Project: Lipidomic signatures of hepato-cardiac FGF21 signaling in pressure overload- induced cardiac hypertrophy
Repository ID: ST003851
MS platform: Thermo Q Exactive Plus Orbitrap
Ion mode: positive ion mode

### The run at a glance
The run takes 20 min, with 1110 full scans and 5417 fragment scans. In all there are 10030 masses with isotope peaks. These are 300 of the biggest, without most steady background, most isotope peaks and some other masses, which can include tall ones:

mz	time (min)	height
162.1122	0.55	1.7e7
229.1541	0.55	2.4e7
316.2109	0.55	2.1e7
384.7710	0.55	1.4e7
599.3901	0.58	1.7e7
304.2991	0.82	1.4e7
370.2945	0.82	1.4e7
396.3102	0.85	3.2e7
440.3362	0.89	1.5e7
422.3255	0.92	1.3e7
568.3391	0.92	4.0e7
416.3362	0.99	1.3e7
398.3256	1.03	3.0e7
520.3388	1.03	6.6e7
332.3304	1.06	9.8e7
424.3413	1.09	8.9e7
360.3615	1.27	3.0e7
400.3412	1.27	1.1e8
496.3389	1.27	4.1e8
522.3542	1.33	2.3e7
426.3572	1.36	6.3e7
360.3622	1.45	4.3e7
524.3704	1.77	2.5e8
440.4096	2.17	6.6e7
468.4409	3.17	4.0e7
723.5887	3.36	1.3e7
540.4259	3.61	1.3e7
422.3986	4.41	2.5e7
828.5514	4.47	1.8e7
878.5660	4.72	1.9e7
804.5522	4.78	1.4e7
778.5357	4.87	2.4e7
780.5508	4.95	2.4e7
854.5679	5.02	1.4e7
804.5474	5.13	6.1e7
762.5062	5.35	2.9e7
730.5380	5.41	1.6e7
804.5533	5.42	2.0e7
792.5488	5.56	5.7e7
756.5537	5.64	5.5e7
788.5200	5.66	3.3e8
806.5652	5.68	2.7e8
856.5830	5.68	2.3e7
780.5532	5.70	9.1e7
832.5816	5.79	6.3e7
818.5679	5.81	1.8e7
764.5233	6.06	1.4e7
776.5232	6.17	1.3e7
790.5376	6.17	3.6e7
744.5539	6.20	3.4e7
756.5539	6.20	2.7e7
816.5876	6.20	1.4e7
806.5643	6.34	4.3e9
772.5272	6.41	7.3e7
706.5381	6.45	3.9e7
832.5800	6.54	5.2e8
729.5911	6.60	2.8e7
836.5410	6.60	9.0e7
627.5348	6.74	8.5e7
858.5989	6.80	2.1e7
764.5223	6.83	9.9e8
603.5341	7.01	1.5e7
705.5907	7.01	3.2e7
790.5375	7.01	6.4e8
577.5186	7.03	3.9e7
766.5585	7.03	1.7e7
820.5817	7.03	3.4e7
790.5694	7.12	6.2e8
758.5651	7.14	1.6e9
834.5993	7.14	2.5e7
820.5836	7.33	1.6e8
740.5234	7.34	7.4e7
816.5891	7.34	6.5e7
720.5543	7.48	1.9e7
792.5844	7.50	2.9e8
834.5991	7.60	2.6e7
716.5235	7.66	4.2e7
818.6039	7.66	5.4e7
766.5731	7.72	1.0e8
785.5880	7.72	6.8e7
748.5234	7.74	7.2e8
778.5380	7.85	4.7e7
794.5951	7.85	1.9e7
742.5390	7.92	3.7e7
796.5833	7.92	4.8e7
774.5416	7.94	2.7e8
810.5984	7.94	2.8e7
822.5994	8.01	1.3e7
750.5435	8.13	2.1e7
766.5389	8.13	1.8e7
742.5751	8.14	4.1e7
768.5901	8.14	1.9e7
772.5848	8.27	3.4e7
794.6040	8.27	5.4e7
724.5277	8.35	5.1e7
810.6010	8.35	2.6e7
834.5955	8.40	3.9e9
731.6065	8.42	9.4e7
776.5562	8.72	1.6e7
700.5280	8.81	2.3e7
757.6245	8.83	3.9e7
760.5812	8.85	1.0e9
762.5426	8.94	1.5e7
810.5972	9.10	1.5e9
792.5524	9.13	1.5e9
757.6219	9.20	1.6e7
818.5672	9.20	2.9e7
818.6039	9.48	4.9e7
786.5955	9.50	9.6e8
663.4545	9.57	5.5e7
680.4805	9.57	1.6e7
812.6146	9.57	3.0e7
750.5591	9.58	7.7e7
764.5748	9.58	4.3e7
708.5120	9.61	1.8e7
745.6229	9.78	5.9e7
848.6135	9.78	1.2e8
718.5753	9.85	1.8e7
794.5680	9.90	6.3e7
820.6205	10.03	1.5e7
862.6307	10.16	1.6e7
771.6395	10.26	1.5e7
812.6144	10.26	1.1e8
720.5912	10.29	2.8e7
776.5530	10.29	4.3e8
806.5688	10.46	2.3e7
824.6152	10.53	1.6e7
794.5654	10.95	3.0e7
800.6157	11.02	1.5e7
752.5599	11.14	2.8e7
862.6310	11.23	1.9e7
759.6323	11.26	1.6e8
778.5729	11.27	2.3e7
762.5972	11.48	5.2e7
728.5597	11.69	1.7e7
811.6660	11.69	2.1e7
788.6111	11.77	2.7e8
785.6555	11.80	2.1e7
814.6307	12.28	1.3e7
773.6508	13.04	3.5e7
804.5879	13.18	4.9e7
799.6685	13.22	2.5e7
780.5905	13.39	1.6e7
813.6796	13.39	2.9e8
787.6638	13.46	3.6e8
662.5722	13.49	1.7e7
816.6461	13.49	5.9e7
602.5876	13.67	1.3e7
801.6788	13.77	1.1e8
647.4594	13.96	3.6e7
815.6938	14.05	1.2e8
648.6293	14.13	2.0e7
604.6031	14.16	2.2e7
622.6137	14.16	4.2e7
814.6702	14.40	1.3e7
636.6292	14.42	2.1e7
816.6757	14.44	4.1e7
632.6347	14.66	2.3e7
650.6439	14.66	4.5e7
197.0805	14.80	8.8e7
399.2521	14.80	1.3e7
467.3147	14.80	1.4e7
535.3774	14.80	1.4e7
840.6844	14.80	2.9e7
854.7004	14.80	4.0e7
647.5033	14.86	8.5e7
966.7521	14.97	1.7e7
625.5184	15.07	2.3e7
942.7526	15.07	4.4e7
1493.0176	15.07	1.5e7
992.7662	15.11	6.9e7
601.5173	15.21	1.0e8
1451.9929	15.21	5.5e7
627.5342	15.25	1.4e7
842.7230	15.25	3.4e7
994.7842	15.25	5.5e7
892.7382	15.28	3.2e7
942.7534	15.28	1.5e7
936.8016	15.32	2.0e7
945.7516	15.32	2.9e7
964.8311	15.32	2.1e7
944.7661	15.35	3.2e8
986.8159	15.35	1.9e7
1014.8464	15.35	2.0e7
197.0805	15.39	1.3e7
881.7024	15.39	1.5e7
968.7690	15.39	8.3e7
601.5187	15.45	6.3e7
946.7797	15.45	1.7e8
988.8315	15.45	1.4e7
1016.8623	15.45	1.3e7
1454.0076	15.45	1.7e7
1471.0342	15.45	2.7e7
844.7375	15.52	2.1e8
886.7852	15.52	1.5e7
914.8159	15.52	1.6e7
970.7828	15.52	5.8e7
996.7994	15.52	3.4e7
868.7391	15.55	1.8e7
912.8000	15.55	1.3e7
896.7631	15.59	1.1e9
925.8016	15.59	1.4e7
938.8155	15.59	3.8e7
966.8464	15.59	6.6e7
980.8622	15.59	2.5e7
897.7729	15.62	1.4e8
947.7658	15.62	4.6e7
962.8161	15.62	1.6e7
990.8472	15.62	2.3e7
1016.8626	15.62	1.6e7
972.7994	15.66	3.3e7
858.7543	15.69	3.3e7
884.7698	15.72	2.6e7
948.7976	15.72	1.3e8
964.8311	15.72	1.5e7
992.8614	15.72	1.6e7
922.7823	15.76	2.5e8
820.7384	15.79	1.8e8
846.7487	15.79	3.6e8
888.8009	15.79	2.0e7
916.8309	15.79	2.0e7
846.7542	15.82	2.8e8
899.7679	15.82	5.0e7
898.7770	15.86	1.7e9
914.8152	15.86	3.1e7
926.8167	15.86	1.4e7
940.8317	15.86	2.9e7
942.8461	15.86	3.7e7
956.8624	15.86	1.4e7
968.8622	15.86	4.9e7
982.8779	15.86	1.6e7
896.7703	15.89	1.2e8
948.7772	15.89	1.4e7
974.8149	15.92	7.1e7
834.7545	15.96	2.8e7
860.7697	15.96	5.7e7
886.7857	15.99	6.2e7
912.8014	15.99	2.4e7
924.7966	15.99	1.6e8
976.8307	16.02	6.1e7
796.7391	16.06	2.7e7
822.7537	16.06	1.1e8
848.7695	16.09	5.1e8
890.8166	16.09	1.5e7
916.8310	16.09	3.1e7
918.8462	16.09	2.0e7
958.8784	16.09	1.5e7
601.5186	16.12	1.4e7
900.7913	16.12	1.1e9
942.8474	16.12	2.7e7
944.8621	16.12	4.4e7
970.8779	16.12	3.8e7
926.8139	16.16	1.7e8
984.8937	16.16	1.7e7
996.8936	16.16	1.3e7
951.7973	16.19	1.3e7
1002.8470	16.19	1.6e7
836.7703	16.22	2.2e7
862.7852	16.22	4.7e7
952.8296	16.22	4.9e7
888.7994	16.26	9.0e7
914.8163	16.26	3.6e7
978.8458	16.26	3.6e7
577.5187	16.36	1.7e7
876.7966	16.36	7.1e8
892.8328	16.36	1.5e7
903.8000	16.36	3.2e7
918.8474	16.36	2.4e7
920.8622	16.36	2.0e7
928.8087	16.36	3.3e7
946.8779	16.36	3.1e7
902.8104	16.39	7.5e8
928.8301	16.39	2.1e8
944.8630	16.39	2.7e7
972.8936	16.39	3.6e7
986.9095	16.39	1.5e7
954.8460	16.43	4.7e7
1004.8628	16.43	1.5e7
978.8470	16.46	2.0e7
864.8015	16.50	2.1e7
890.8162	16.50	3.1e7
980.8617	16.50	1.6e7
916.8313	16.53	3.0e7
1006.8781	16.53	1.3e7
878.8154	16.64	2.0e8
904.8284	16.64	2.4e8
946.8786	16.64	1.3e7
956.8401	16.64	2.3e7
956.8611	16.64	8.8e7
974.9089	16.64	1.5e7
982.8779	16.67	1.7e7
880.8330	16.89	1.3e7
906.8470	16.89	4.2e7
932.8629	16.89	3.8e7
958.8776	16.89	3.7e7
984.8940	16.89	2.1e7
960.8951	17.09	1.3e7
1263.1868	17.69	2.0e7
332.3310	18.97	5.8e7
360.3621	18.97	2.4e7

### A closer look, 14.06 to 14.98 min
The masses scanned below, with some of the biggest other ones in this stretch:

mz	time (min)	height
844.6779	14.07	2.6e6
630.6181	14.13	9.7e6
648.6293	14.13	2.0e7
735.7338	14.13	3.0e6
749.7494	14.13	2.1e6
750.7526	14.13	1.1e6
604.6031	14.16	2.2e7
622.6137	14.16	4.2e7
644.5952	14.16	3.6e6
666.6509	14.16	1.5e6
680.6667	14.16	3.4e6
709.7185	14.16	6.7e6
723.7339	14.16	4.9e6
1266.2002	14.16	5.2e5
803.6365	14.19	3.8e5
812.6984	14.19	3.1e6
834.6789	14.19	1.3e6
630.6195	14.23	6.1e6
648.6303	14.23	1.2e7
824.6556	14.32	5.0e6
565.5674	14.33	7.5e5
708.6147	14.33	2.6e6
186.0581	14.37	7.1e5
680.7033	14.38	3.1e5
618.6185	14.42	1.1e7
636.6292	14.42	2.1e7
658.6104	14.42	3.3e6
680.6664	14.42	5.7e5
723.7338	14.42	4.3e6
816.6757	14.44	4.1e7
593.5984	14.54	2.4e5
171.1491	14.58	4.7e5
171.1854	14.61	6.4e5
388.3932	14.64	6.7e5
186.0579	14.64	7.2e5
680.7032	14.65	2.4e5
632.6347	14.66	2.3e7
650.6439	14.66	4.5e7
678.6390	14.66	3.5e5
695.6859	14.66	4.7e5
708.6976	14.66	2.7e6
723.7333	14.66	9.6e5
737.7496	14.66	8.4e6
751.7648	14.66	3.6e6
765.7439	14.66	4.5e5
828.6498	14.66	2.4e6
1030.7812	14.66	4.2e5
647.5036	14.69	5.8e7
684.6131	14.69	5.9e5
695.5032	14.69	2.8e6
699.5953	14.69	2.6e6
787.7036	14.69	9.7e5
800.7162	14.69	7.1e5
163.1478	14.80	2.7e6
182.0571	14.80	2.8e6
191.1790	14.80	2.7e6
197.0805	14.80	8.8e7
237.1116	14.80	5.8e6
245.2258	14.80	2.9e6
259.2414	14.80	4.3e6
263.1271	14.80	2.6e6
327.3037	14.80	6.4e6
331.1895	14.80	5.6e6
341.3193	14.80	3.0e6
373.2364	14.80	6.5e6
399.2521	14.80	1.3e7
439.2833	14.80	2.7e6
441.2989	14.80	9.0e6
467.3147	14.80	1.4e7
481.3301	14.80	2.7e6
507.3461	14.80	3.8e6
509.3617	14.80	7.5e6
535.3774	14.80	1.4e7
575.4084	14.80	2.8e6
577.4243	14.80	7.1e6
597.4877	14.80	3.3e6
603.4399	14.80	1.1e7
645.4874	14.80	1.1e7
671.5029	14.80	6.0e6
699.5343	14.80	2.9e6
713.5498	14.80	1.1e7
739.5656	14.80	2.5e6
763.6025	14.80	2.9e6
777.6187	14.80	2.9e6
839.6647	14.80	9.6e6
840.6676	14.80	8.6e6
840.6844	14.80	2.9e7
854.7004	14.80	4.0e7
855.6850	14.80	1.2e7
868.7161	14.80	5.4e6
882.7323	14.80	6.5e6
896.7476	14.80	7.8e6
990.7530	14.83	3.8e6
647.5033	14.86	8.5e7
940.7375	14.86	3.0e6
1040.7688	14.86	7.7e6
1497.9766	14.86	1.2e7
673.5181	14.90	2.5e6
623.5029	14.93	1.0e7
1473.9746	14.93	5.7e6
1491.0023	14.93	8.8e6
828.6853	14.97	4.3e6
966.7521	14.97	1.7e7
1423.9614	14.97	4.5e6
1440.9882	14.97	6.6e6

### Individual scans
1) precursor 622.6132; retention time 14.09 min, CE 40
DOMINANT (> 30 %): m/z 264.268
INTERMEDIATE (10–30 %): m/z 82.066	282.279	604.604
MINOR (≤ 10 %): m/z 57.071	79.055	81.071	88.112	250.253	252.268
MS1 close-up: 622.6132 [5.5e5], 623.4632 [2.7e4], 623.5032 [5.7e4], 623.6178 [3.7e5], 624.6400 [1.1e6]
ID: Level 3: Cer 18:1;O2/22:0 | C40H79NO3 | [M+H]+. Double-bond positions are not determined.
Assigned peaks:
57.071 = C4H9+
79.055 = C6H7+
81.071 = C6H9+
82.066 = C5H8N+
88.112 = C5H14N+
250.253 = C17H32N+
252.268 = C17H34N+
264.268 = C18H34N+
282.279 = C18H36NO+
604.604 = C40H78NO2+ loss of H2O

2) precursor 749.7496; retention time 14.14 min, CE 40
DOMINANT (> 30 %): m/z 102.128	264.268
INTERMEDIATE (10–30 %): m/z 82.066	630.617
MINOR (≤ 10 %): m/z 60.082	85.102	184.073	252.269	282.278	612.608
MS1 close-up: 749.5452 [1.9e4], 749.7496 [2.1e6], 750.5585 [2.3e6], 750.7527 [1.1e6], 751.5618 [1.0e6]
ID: Tentatively the lipid Cer 48:2;O2 (C48H93NO3, [M+NH4]+). Confidence 0.60.
Assigned peaks:
60.082 = C3H10N+
82.066 = C5H8N+
85.102 = C6H13+
102.128 = C6H16N+
252.269 = C17H34N+
264.268 = C18H34N+
282.278 = C18H36NO+

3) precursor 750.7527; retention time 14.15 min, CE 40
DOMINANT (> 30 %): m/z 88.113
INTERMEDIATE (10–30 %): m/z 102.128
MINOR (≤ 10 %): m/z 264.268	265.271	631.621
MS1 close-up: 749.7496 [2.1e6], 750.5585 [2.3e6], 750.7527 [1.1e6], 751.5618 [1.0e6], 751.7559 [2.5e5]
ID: Fragments with one fitting formula: 102.128 C6H16N+, 88.113 C5H14N+. The spectrum may be mixed.

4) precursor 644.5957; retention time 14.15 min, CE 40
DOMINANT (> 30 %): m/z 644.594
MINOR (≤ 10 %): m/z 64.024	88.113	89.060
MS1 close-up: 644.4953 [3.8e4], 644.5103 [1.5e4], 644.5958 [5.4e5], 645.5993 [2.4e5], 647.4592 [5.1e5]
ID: Comes out with scan 1, and together they fit one molecule, C40H79NO3, as [M+H]+ there and [M+Na]+ here. Tentatively the lipid Cer 40:1;O2 (C40H79NO3, [M+Na]+). This ion alone may not settle the call. Confidence 0.51.
Assigned peaks:
88.113 = C5H14N+
644.594 = C40H79NNaO3+ (precursor)

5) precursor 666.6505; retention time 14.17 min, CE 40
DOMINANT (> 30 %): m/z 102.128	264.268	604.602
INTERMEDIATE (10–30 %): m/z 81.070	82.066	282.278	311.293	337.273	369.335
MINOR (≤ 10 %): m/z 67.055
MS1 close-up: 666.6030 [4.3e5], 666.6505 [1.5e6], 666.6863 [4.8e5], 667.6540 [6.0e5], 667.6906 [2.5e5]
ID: Fragments with one fitting formula: 102.128 C6H16N+, 82.066 C5H8N+, 81.070 C6H9+, 67.055 C5H7+.

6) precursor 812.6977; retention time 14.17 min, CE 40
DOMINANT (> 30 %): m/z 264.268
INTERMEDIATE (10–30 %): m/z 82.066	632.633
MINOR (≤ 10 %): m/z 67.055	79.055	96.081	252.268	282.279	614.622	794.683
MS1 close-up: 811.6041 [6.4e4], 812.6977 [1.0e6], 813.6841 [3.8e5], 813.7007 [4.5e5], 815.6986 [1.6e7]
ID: [M+H]+ of HexCer 18:1;O2/24:0, C48H93NO8 (rule-based lipid annotation).
Assigned peaks:
67.055 = C5H7+
79.055 = C6H7+
82.066 = C5H8N+
252.268 = C17H34N+
264.268 = C18H34N+
282.279 = C18H36NO+
614.622 = C42H80NO+
632.633 = C42H82NO2+

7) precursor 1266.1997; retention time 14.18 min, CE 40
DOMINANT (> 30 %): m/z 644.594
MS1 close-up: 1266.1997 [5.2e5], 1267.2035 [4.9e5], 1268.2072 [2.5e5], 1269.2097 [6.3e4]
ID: Appears at about the same time as scan 1, and the two masses fit one molecule, C40H79NO3, as [M+H]+ there and [2M+Na]+ here. That would make the ion C80H158N2NaO6+.

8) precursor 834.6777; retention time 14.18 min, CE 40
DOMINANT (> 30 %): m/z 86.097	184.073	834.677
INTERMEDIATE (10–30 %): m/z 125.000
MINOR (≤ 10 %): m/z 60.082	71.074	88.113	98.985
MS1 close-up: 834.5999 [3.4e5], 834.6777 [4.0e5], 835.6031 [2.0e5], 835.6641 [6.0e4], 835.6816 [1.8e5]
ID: Comes out with scan 6, and the two masses fit one molecule, C48H93NO8, as [M+H]+ there and [M+Na]+ here. Without that clue: Fragments with one fitting formula: 86.097 C5H12N+, 60.082 C3H10N+. The spectrum may be mixed.

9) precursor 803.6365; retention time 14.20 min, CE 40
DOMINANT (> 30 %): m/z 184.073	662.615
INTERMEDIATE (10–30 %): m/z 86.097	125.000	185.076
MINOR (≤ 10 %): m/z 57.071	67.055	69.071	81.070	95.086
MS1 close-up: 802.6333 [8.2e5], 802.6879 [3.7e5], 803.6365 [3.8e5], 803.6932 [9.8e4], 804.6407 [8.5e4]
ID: Composition C45H89NO8P+; not identified further. The selected precursor is its M+1 isotope peak. Confidence 0.94.

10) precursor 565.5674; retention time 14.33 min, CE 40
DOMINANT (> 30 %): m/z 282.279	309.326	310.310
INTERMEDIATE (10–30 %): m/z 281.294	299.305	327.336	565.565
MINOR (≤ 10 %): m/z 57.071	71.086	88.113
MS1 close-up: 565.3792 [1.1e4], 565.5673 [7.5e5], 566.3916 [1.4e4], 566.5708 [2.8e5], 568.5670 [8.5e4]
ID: [M+H]+ of C36H72N2O2; probably N-[2-(hexadecanoylamino)ethyl]octadecanamide, CCCCCCCCCCCCCCCCCC(=O)NCCNC(=O)CCCCCCCCCCCCCCC or a near isomer. Confidence 0.73.
Assigned peaks:
57.071 = C4H9+
281.294 = C18H37N2+
282.279 = C18H36NO+
299.305 = C18H39N2O+
309.326 = C20H41N2+
310.310 = C20H40NO+
565.565 = C36H73N2O2+ (precursor)

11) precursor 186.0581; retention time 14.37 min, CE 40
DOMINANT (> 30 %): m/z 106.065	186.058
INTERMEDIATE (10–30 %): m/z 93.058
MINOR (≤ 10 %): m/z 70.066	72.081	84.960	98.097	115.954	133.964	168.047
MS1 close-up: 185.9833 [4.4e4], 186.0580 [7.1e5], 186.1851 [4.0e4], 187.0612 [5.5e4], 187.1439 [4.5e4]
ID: Ion formula probably C8H12NO2S+. The call may need more than this one scan. Confidence 0.63.
Assigned peaks:
72.081 = C4H10N+
93.058 = C6H7N+•
98.097 = C6H12N+ loss of C2O2S
106.065 = C7H8N+ loss of CH4O2S
168.047 = C8H10NOS+ loss of H2O
186.058 = C8H12NO2S+ (precursor)

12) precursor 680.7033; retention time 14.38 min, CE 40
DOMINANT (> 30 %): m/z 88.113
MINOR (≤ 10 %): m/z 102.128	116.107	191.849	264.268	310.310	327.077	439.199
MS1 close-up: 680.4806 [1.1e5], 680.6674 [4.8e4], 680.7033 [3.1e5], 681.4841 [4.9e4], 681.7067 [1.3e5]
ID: Fragments with one fitting formula: 88.113 C5H14N+. Formula candidates: C48H90N+ 0.36.

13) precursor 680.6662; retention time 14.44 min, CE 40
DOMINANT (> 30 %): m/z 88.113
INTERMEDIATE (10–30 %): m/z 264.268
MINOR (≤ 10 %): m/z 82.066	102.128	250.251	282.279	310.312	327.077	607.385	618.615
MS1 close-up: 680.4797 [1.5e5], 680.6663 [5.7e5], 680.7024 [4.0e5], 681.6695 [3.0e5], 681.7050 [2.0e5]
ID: Fragments with one fitting formula: 88.113 C5H14N+. Formula candidates: C42H86N3O3+ 0.45; C47H86NO+ 0.27. The spectrum may be mixed.

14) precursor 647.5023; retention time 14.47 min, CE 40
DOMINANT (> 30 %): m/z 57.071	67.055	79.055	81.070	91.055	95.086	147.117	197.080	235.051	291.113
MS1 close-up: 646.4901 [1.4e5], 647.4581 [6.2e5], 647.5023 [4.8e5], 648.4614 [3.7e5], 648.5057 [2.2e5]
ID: Likely formula C43H68O5 ([M+H-H2O]+, ion C43H67O4+). This scan alone may not settle the call. Confidence 0.82. The spectrum may be mixed.
Assigned peaks:
57.071 = C4H9+
67.055 = C5H7+
79.055 = C6H7+
81.070 = C6H9+
91.055 = C7H7+
95.086 = C7H11+
147.117 = C11H15+
197.080 = C10H13O4+

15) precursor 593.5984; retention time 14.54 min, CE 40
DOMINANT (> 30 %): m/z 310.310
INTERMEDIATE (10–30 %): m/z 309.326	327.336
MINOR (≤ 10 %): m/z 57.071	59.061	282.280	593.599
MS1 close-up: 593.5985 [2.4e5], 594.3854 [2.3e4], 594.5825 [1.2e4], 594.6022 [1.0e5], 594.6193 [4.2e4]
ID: [M+H]+ of C38H76N2O2; probably CCCCCCCCCCCCCCCCCC(=O)NCCNC(=O)CCCCCCCCCCCCCCCCC or a near isomer. Confidence 0.75.
Assigned peaks:
309.326 = C20H41N2+
310.310 = C20H40NO+
327.336 = C20H43N2O+
593.599 = C38H77N2O2+ (precursor)

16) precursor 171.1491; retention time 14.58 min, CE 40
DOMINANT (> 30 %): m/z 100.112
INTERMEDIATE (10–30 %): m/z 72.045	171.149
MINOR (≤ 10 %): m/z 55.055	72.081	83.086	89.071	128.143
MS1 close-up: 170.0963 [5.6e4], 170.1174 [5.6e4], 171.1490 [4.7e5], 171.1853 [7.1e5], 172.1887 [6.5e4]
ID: Likely formula C9H18N2O ([M+H]+, ion C9H19N2O+). Confidence 0.87. The spectrum may be mixed.
Possible structures for C9H18N2O [M+H]+ (probability):
2-amino-N-cyclohexylpropanamide, CC(N)C(=O)NC1CCCCC1, p=21%
other, p=79%
Assigned peaks:
55.055 = C4H7+
72.045 = C3H6NO+ loss of C6H13N
72.081 = C4H10N+ loss of C5H9NO
89.071 = C3H9N2O+ loss of C6H10
100.112 = C6H14N+ loss of C3H5NO
128.143 = C8H18N+ loss of HNCO
171.149 = C9H19N2O+ (precursor)

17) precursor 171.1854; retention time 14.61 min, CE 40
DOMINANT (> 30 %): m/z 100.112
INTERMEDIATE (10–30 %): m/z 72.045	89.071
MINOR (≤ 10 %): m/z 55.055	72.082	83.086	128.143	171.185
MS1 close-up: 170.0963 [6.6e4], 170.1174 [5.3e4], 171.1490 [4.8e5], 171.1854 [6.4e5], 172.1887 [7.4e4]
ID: Likely formula C10H22N2 ([M+H]+, ion C10H23N2+). Confidence 0.89.
Assigned peaks:
55.055 = C4H7+
72.082 = C4H10N+ loss of C6H13N
100.112 = C6H14N+ loss of C4H9N
128.143 = C8H18N+ loss of C2H5N
171.185 = C10H23N2+ (precursor)

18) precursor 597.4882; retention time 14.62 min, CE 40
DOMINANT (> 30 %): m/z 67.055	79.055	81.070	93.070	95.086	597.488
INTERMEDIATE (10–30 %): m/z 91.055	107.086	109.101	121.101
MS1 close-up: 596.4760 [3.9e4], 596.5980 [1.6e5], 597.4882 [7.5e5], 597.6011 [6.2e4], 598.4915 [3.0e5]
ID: Ion formula probably C39H65O4+.
Assigned peaks:
67.055 = C5H7+
79.055 = C6H7+
81.070 = C6H9+
91.055 = C7H7+
93.070 = C7H9+
95.086 = C7H11+
107.086 = C8H11+
109.101 = C8H13+
121.101 = C9H13+
597.488 = C39H65O4+ (precursor)

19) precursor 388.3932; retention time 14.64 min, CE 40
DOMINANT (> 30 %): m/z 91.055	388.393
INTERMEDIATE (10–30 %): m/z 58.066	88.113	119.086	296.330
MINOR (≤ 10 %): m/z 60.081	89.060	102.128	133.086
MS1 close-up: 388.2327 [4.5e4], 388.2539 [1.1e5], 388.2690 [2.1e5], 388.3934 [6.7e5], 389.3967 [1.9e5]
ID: [M]+ of C27H50N; probably N-Benzyldimethylstearyl ammonium, CCCCCCCCCCCCCCCCCC[N+](C)(C)Cc1ccccc1 or a near isomer. Confidence 0.80.
Assigned peaks:
58.066 = C3H8N+
60.081 = C3H10N+
88.113 = C5H14N+
91.055 = C7H7+
102.128 = C6H16N+
119.086 = C9H11+
296.330 = C20H42N+ loss of C7H8
388.393 = C27H50N+ (precursor)

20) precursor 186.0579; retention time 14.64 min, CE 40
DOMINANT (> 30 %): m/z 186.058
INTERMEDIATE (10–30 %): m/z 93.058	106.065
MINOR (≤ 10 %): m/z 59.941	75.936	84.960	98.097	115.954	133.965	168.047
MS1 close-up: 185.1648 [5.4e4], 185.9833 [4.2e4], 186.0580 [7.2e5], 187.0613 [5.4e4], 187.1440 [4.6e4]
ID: Ion formula probably C8H12NO2S+. The call may need more than this one scan. Confidence 0.63.
Assigned peaks:
93.058 = C6H7N+•
98.097 = C6H12N+ loss of C2O2S
106.065 = C7H8N+ loss of CH4O2S
168.047 = C8H10NOS+ loss of H2O
186.058 = C8H12NO2S+ (precursor)

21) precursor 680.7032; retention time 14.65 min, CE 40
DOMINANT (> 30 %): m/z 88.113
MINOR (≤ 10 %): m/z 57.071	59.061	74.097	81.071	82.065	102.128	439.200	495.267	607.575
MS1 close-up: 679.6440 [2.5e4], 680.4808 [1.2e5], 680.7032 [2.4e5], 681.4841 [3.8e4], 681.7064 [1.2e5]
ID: Fragments with one fitting formula: 102.128 C6H16N+, 88.113 C5H14N+, 81.071 C6H9+, 74.097 C4H12N+. Formula candidates: C48H90N+ 0.30.

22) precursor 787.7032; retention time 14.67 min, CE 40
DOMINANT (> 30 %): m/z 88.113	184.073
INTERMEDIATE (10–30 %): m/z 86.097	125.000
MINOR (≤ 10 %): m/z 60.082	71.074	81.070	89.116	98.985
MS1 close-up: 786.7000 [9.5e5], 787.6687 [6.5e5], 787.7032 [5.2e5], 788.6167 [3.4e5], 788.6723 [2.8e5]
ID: Fragments with one fitting formula: 88.113 C5H14N+, 86.097 C5H12N+, 60.082 C3H10N+. The spectrum may be mixed.

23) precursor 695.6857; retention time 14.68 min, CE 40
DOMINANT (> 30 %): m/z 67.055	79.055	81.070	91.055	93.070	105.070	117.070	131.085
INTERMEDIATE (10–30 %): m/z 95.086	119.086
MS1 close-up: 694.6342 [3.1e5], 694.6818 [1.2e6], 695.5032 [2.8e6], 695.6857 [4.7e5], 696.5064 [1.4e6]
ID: Fragments with one fitting formula: 131.085 C10H11+, 119.086 C9H11+, 117.070 C9H9+, 105.070 C8H9+, 95.086 C7H11+, 93.070 C7H9+, 91.055 C7H7+, 81.070 C6H9+, 79.055 C6H7+, 67.055 C5H7+. Often a marker: 91.055 (benzyl or tropylium); isomers are possible. The spectrum may be mixed.

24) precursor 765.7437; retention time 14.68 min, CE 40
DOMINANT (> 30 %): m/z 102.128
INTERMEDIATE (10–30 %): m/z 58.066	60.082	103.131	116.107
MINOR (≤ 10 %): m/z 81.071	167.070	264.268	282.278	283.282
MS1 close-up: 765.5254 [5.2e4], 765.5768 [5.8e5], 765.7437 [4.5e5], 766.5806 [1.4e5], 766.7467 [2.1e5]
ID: Fragments with one fitting formula: 102.128 C6H16N+, 60.082 C3H10N+, 58.066 C3H8N+. The spectrum may be mixed.

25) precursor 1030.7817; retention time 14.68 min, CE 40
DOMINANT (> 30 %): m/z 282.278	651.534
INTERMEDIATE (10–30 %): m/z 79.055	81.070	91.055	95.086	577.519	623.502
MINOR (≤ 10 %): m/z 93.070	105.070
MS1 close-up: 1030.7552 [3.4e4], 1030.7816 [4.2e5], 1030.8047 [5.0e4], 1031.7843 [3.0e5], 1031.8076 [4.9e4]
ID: Tentatively CCC=CCC=CCC=CCC=CCC=CCC=CCCCCCCCCCCCCCCCCC(=O)OCC(COP(=O)(O)OCCNC(=O)CCCCCCCCCCCCCCC)OC(=O)CCC or a related isomer (C61H108NO9P, [M+H]+). Confidence 0.51.
Assigned peaks:
79.055 = C6H7+
81.070 = C6H9+
91.055 = C7H7+
93.070 = C7H9+
95.086 = C7H11+
105.070 = C8H9+
282.278 = C18H36NO+
577.519 = C37H69O4+

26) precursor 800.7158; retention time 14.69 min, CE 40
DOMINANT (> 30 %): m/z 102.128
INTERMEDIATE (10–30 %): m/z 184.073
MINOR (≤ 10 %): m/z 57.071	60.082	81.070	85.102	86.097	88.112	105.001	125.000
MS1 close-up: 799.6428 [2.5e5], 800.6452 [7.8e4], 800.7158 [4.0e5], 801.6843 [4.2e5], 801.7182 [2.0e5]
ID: Fragments with one fitting formula: 102.128 C6H16N+, 60.082 C3H10N+.

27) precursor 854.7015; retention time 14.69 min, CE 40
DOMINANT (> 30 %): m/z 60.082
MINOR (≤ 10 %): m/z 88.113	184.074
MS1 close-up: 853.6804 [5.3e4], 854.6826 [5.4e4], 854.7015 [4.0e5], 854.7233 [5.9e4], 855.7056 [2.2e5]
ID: Ion formula probably C50H97NO7P+. This ion alone may not settle the call. Confidence 0.55.
Assigned peaks:
60.082 = C3H10N+
88.113 = C5H14N+

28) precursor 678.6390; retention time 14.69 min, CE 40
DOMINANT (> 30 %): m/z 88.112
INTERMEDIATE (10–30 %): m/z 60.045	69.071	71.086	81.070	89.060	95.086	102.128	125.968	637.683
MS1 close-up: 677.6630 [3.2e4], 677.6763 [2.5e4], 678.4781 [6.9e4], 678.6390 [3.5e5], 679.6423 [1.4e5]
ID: Formula candidates: C43H84NO4+ 0.89. If C43H84NO4+: assigned ions: 95.086 C7H11+, 81.070 C6H9+, 71.086 C5H11+, 69.071 C5H9+.

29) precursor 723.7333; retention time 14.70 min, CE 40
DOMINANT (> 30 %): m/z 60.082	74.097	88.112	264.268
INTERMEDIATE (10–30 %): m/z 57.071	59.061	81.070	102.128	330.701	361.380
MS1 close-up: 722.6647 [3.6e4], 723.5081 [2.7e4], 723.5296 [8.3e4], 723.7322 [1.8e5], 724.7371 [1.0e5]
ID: Likely formula C46H91NO3 ([M+NH4]+, ion C46H95N2O3+). Confidence 0.72. Class: Sphingolipids. This scan alone may not settle the call.
Assigned peaks:
57.071 = C4H9+
59.061 = C2H7N2+
60.082 = C3H10N+
74.097 = C4H12N+
81.070 = C6H9+
88.112 = C5H14N+
102.128 = C6H16N+
264.268 = C18H34N+

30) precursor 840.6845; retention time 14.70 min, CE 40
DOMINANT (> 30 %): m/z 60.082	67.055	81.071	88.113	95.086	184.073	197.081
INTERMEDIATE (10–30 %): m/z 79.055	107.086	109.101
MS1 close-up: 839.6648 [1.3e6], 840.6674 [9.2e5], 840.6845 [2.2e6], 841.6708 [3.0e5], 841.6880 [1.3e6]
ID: Fragments with one fitting formula: 109.101 C8H13+, 107.086 C8H11+, 95.086 C7H11+, 88.113 C5H14N+, 81.071 C6H9+, 79.055 C6H7+, 67.055 C5H7+, 60.082 C3H10N+.

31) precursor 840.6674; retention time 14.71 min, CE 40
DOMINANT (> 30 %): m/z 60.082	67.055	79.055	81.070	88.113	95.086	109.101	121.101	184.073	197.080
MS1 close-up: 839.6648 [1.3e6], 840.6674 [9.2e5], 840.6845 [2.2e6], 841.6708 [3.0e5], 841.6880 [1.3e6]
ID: Fragments with one fitting formula: 121.101 C9H13+, 109.101 C8H13+, 95.086 C7H11+, 88.113 C5H14N+, 81.070 C6H9+, 79.055 C6H7+, 67.055 C5H7+, 60.082 C3H10N+. The spectrum may be mixed.

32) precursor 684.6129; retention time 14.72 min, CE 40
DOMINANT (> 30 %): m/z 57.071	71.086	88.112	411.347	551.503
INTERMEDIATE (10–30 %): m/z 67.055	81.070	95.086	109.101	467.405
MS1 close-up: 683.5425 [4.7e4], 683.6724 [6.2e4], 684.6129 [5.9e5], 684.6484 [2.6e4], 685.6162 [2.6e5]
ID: Composition C41H82NO6+; not identified further. Confidence 0.99.
Assigned peaks:
57.071 = C4H9+
67.055 = C5H7+
71.086 = C5H11+
81.070 = C6H9+
95.086 = C7H11+
109.101 = C8H13+
411.347 = C25H47O4+
551.503 = C35H67O4+

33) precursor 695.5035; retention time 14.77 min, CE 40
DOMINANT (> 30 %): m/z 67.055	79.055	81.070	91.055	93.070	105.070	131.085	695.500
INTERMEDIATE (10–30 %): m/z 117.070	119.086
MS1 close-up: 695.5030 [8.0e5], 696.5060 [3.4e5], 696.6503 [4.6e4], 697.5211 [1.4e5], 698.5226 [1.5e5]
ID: Fragments with one fitting formula: 131.085 C10H11+, 119.086 C9H11+, 117.070 C9H9+, 105.070 C8H9+, 93.070 C7H9+, 91.055 C7H7+, 81.070 C6H9+, 79.055 C6H7+, 67.055 C5H7+. Often a marker: 91.055 (benzyl or tropylium); isomers are possible.

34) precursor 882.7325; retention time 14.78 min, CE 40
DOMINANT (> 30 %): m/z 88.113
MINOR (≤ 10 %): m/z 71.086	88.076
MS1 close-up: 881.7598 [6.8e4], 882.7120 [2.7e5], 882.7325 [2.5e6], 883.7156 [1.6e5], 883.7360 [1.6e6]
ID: Composition C59H96NO4+; not identified further. This scan alone may not settle the call. Confidence 0.93.
Assigned peaks:
71.086 = C5H11+

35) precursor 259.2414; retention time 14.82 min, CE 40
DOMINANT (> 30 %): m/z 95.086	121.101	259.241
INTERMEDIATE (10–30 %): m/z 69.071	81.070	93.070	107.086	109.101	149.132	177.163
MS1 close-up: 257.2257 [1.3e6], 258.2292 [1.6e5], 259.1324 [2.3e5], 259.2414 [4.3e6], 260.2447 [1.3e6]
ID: Composition C19H31+; not identified further. Confidence 1.00.
Assigned peaks:
69.071 = C5H9+
81.070 = C6H9+
93.070 = C7H9+
95.086 = C7H11+
107.086 = C8H11+
109.101 = C8H13+
121.101 = C9H13+
149.132 = C11H17+
177.163 = C13H21+ loss of C6H10
259.241 = C19H31+ (precursor)

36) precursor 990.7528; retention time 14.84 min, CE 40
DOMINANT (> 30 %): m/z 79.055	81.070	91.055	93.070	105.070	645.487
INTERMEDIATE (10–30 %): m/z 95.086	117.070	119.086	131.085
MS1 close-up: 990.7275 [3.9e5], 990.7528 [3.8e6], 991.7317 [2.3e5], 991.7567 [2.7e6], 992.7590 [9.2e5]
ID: Likely formula C65H96O6 ([M+NH4]+, ion C65H100NO6+). Confidence 0.99. Class: Glycerolipids.
Assigned peaks:
79.055 = C6H7+
81.070 = C6H9+
91.055 = C7H7+
93.070 = C7H9+
95.086 = C7H11+
105.070 = C8H9+
117.070 = C9H9+
119.086 = C9H11+
131.085 = C10H11+
645.487 = C43H65O4+

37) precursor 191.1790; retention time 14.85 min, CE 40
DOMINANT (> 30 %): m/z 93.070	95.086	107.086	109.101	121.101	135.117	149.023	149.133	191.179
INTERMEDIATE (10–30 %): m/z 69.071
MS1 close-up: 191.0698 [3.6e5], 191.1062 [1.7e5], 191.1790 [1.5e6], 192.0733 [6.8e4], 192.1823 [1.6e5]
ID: Composition C14H23+; not identified further. Confidence 1.00.
Assigned peaks:
69.071 = C5H9+
93.070 = C7H9+ loss of C7H14
95.086 = C7H11+ loss of C7H12
107.086 = C8H11+ loss of C6H12
109.101 = C8H13+ loss of C6H10
121.101 = C9H13+ loss of C5H10
135.117 = C10H15+ loss of C4H8
149.133 = C11H17+ loss of C3H6
191.179 = C14H23+ (precursor)

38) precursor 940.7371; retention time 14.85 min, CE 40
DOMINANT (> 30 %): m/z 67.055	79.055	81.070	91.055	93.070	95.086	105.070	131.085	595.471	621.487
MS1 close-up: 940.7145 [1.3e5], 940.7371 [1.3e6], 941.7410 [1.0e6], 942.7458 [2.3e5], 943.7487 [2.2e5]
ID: triacylglycerol; TG 58:12; C61H94O6; [M+NH4]+. Sum composition; the individual chains are not resolved.
Assigned peaks:
67.055 = C5H7+
79.055 = C6H7+
81.070 = C6H9+
91.055 = C7H7+
93.070 = C7H9+
95.086 = C7H11+
105.070 = C8H9+
131.085 = C10H11+
595.471 = C39H63O4+
621.487 = C41H65O4+

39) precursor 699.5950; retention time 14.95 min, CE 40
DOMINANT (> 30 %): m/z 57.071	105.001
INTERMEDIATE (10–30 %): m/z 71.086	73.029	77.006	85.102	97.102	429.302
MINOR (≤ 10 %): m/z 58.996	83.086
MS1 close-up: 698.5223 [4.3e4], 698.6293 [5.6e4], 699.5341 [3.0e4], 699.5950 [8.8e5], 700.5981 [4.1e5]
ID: Likely formula C42H82O5S ([M+H]+, ion C42H83O5S+). Confidence 0.71.
Possible structures for C42H82O5S [M+H]+ (probability):
octadecyl 3-(3-octadecoxy-3-oxopropyl)sulfinylpropanoate, CCCCCCCCCCCCCCCCCCOC(=O)CCS(=O)CCC(=O)OCCCCCCCCCCCCCCCCCC, p=26%
other, p=74%
Assigned peaks:
57.071 = C4H9+
58.996 = C2H3S+
71.086 = C5H11+
73.029 = C3H5O2+
77.006 = C2H5OS+
83.086 = C6H11+
85.102 = C6H13+
97.102 = C7H13+
105.001 = C3H5O2S+
429.302 = C24H45O4S+

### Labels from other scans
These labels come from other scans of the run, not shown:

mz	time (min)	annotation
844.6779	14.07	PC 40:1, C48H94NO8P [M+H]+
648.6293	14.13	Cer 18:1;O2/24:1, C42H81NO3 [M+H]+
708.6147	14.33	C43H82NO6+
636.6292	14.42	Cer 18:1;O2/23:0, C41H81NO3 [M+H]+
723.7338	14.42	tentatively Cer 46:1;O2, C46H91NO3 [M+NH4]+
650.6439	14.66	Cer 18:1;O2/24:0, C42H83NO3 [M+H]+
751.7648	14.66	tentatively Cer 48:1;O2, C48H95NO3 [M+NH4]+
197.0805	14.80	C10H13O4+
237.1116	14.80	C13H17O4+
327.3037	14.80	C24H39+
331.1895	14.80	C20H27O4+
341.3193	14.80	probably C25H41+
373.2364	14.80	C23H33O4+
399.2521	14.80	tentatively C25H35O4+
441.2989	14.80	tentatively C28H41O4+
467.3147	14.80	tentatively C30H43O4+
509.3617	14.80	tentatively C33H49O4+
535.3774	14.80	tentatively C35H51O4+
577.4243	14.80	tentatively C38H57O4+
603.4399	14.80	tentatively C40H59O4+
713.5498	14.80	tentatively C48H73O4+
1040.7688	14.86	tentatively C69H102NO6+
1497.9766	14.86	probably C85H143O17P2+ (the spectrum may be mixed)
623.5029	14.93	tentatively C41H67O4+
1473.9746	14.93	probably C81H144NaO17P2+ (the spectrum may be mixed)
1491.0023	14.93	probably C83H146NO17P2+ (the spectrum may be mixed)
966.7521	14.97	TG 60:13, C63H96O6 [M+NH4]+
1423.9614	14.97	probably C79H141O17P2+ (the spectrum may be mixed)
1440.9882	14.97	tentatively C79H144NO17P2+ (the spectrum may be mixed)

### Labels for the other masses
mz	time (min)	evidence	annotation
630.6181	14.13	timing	probably [M+H-H2O]+ of the molecule that gives 648.6293 (Cer 18:1;O2/24:1)
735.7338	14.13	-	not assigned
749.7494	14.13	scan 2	tentatively Cer 48:2;O2, C48H93NO3 [M+NH4]+
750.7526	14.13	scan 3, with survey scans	probably an isotope peak of 749.7494
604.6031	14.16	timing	probably [M+H-H2O]+ of the molecule that gives 622.6137 (Cer 18:1;O2/22:0)
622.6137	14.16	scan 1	Cer 18:1;O2/22:0, C40H79NO3 [M+H]+
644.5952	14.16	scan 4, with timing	probably [M+Na]+ of the molecule that gives 622.6137 (Cer 18:1;O2/22:0)
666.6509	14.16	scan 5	not assigned
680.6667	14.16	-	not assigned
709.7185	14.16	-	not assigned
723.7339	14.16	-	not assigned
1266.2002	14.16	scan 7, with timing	probably [2M+Na]+ of the molecule that gives 622.6137 (Cer 18:1;O2/22:0)
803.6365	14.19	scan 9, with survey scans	probably an isotope peak of 802.6332
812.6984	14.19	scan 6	HexCer 18:1;O2/24:0, C48H93NO8 [M+H]+
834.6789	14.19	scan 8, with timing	probably [M+Na]+ of the molecule that gives 812.6984 (HexCer 18:1;O2/24:0)
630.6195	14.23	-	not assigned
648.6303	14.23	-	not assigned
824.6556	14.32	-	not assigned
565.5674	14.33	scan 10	likely N-[2-(hexadecanoylamino)ethyl]octadecanamide or an isomer, C36H72N2O2 [M+H]+, usually a lab contaminant
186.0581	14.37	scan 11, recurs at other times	tentatively C8H12NO2S+ (perhaps background, or a peak's tail)
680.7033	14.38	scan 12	not assigned
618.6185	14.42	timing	probably [M+H-H2O]+ of the molecule that gives 636.6292 (Cer 18:1;O2/23:0)
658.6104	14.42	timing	probably [M+Na]+ of the molecule that gives 636.6292 (Cer 18:1;O2/23:0)
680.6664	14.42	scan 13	not assigned
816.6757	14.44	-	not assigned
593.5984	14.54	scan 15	likely CCCCCCCCCCCCCCCCCC(=O)NCCNC(=O)CCCCCCCCCCCCCCCCC or an isomer, C38H76N2O2 [M+H]+, usually a lab contaminant
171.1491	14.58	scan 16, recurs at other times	probably C9H18N2O [M+H]+ (the spectrum may be mixed) (perhaps background, or a peak's tail)
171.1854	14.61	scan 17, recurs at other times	probably C10H22N2 [M+H]+ (perhaps background, or a peak's tail)
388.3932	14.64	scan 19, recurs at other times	likely N-Benzyldimethylstearyl ammonium or an isomer, C27H50N [M]+, usually a lab contaminant (perhaps background, or a peak's tail)
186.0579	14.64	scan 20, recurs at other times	tentatively C8H12NO2S+ (perhaps background, or a peak's tail)
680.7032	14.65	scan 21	not assigned
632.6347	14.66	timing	probably [M+H-H2O]+ of the molecule that gives 650.6439 (Cer 18:1;O2/24:0)
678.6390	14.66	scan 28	not assigned
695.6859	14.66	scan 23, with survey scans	probably an isotope peak of 694.6819
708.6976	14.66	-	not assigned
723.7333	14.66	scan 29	probably C46H91NO3 [M+NH4]+
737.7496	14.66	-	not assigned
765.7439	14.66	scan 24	not assigned
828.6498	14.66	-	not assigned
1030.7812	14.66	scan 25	tentatively CCC=CCC=CCC=CCC=CCC=CCC=CCCCCCCCCCCCCCCCCC(=O)OCC(COP(=O)(O)OCCNC(=O)CCCCCCCCCCCCCCC)OC(=O)CCC or an isomer, C61H108NO9P [M+H]+
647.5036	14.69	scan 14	probably C43H68O5 [M+H-H2O]+ (the spectrum may be mixed)
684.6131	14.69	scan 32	C41H82NO6+
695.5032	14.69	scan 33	not assigned
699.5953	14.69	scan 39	probably C42H82O5S [M+H]+
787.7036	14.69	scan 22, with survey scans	probably an isotope peak of 786.7004
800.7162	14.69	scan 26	not assigned
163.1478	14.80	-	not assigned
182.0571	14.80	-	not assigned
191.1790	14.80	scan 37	C14H23+
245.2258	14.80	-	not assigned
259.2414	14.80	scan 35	C19H31+
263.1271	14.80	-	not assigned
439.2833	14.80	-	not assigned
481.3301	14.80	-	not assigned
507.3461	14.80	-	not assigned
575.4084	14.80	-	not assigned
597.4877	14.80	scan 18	tentatively C39H65O4+
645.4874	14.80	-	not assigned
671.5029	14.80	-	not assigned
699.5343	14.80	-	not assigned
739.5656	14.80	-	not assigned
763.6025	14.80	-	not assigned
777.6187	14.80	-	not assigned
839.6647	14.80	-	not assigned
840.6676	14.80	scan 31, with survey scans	probably an isotope peak of 839.6647
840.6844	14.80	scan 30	not assigned
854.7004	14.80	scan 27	tentatively C50H97NO7P+
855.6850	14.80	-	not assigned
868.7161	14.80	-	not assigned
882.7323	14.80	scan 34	probably C59H96NO4+
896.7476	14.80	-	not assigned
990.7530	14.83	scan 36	probably C65H96O6 [M+NH4]+
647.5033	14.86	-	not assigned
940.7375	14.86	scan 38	TG 58:12, C61H94O6 [M+NH4]+
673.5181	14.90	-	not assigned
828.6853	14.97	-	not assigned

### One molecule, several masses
- At 14.13 min, 2 masses probably come from one molecule, Cer 18:1;O2/24:1 (C42H81NO3): 648.6293 [M+H]+ and 630.6181 [M+H-H2O]+.
- At 14.16 min, 4 masses probably come from one molecule, Cer 18:1;O2/22:0 (C40H79NO3): 622.6137 [M+H]+, 644.5952 [M+Na]+, 604.6031 [M+H-H2O]+ and 1266.2002 [2M+Na]+.
- At 14.19 min, 2 masses probably come from one molecule, HexCer 18:1;O2/24:0 (C48H93NO8): 812.6984 [M+H]+ and 834.6789 [M+Na]+.
- At 14.42 min, 3 masses probably come from one molecule, Cer 18:1;O2/23:0 (C41H81NO3): 636.6292 [M+H]+, 658.6104 [M+Na]+ and 618.6185 [M+H-H2O]+.
- At 14.66 min, 2 masses probably come from one molecule, Cer 18:1;O2/24:0 (C42H83NO3): 650.6439 [M+H]+ and 632.6347 [M+H-H2O]+.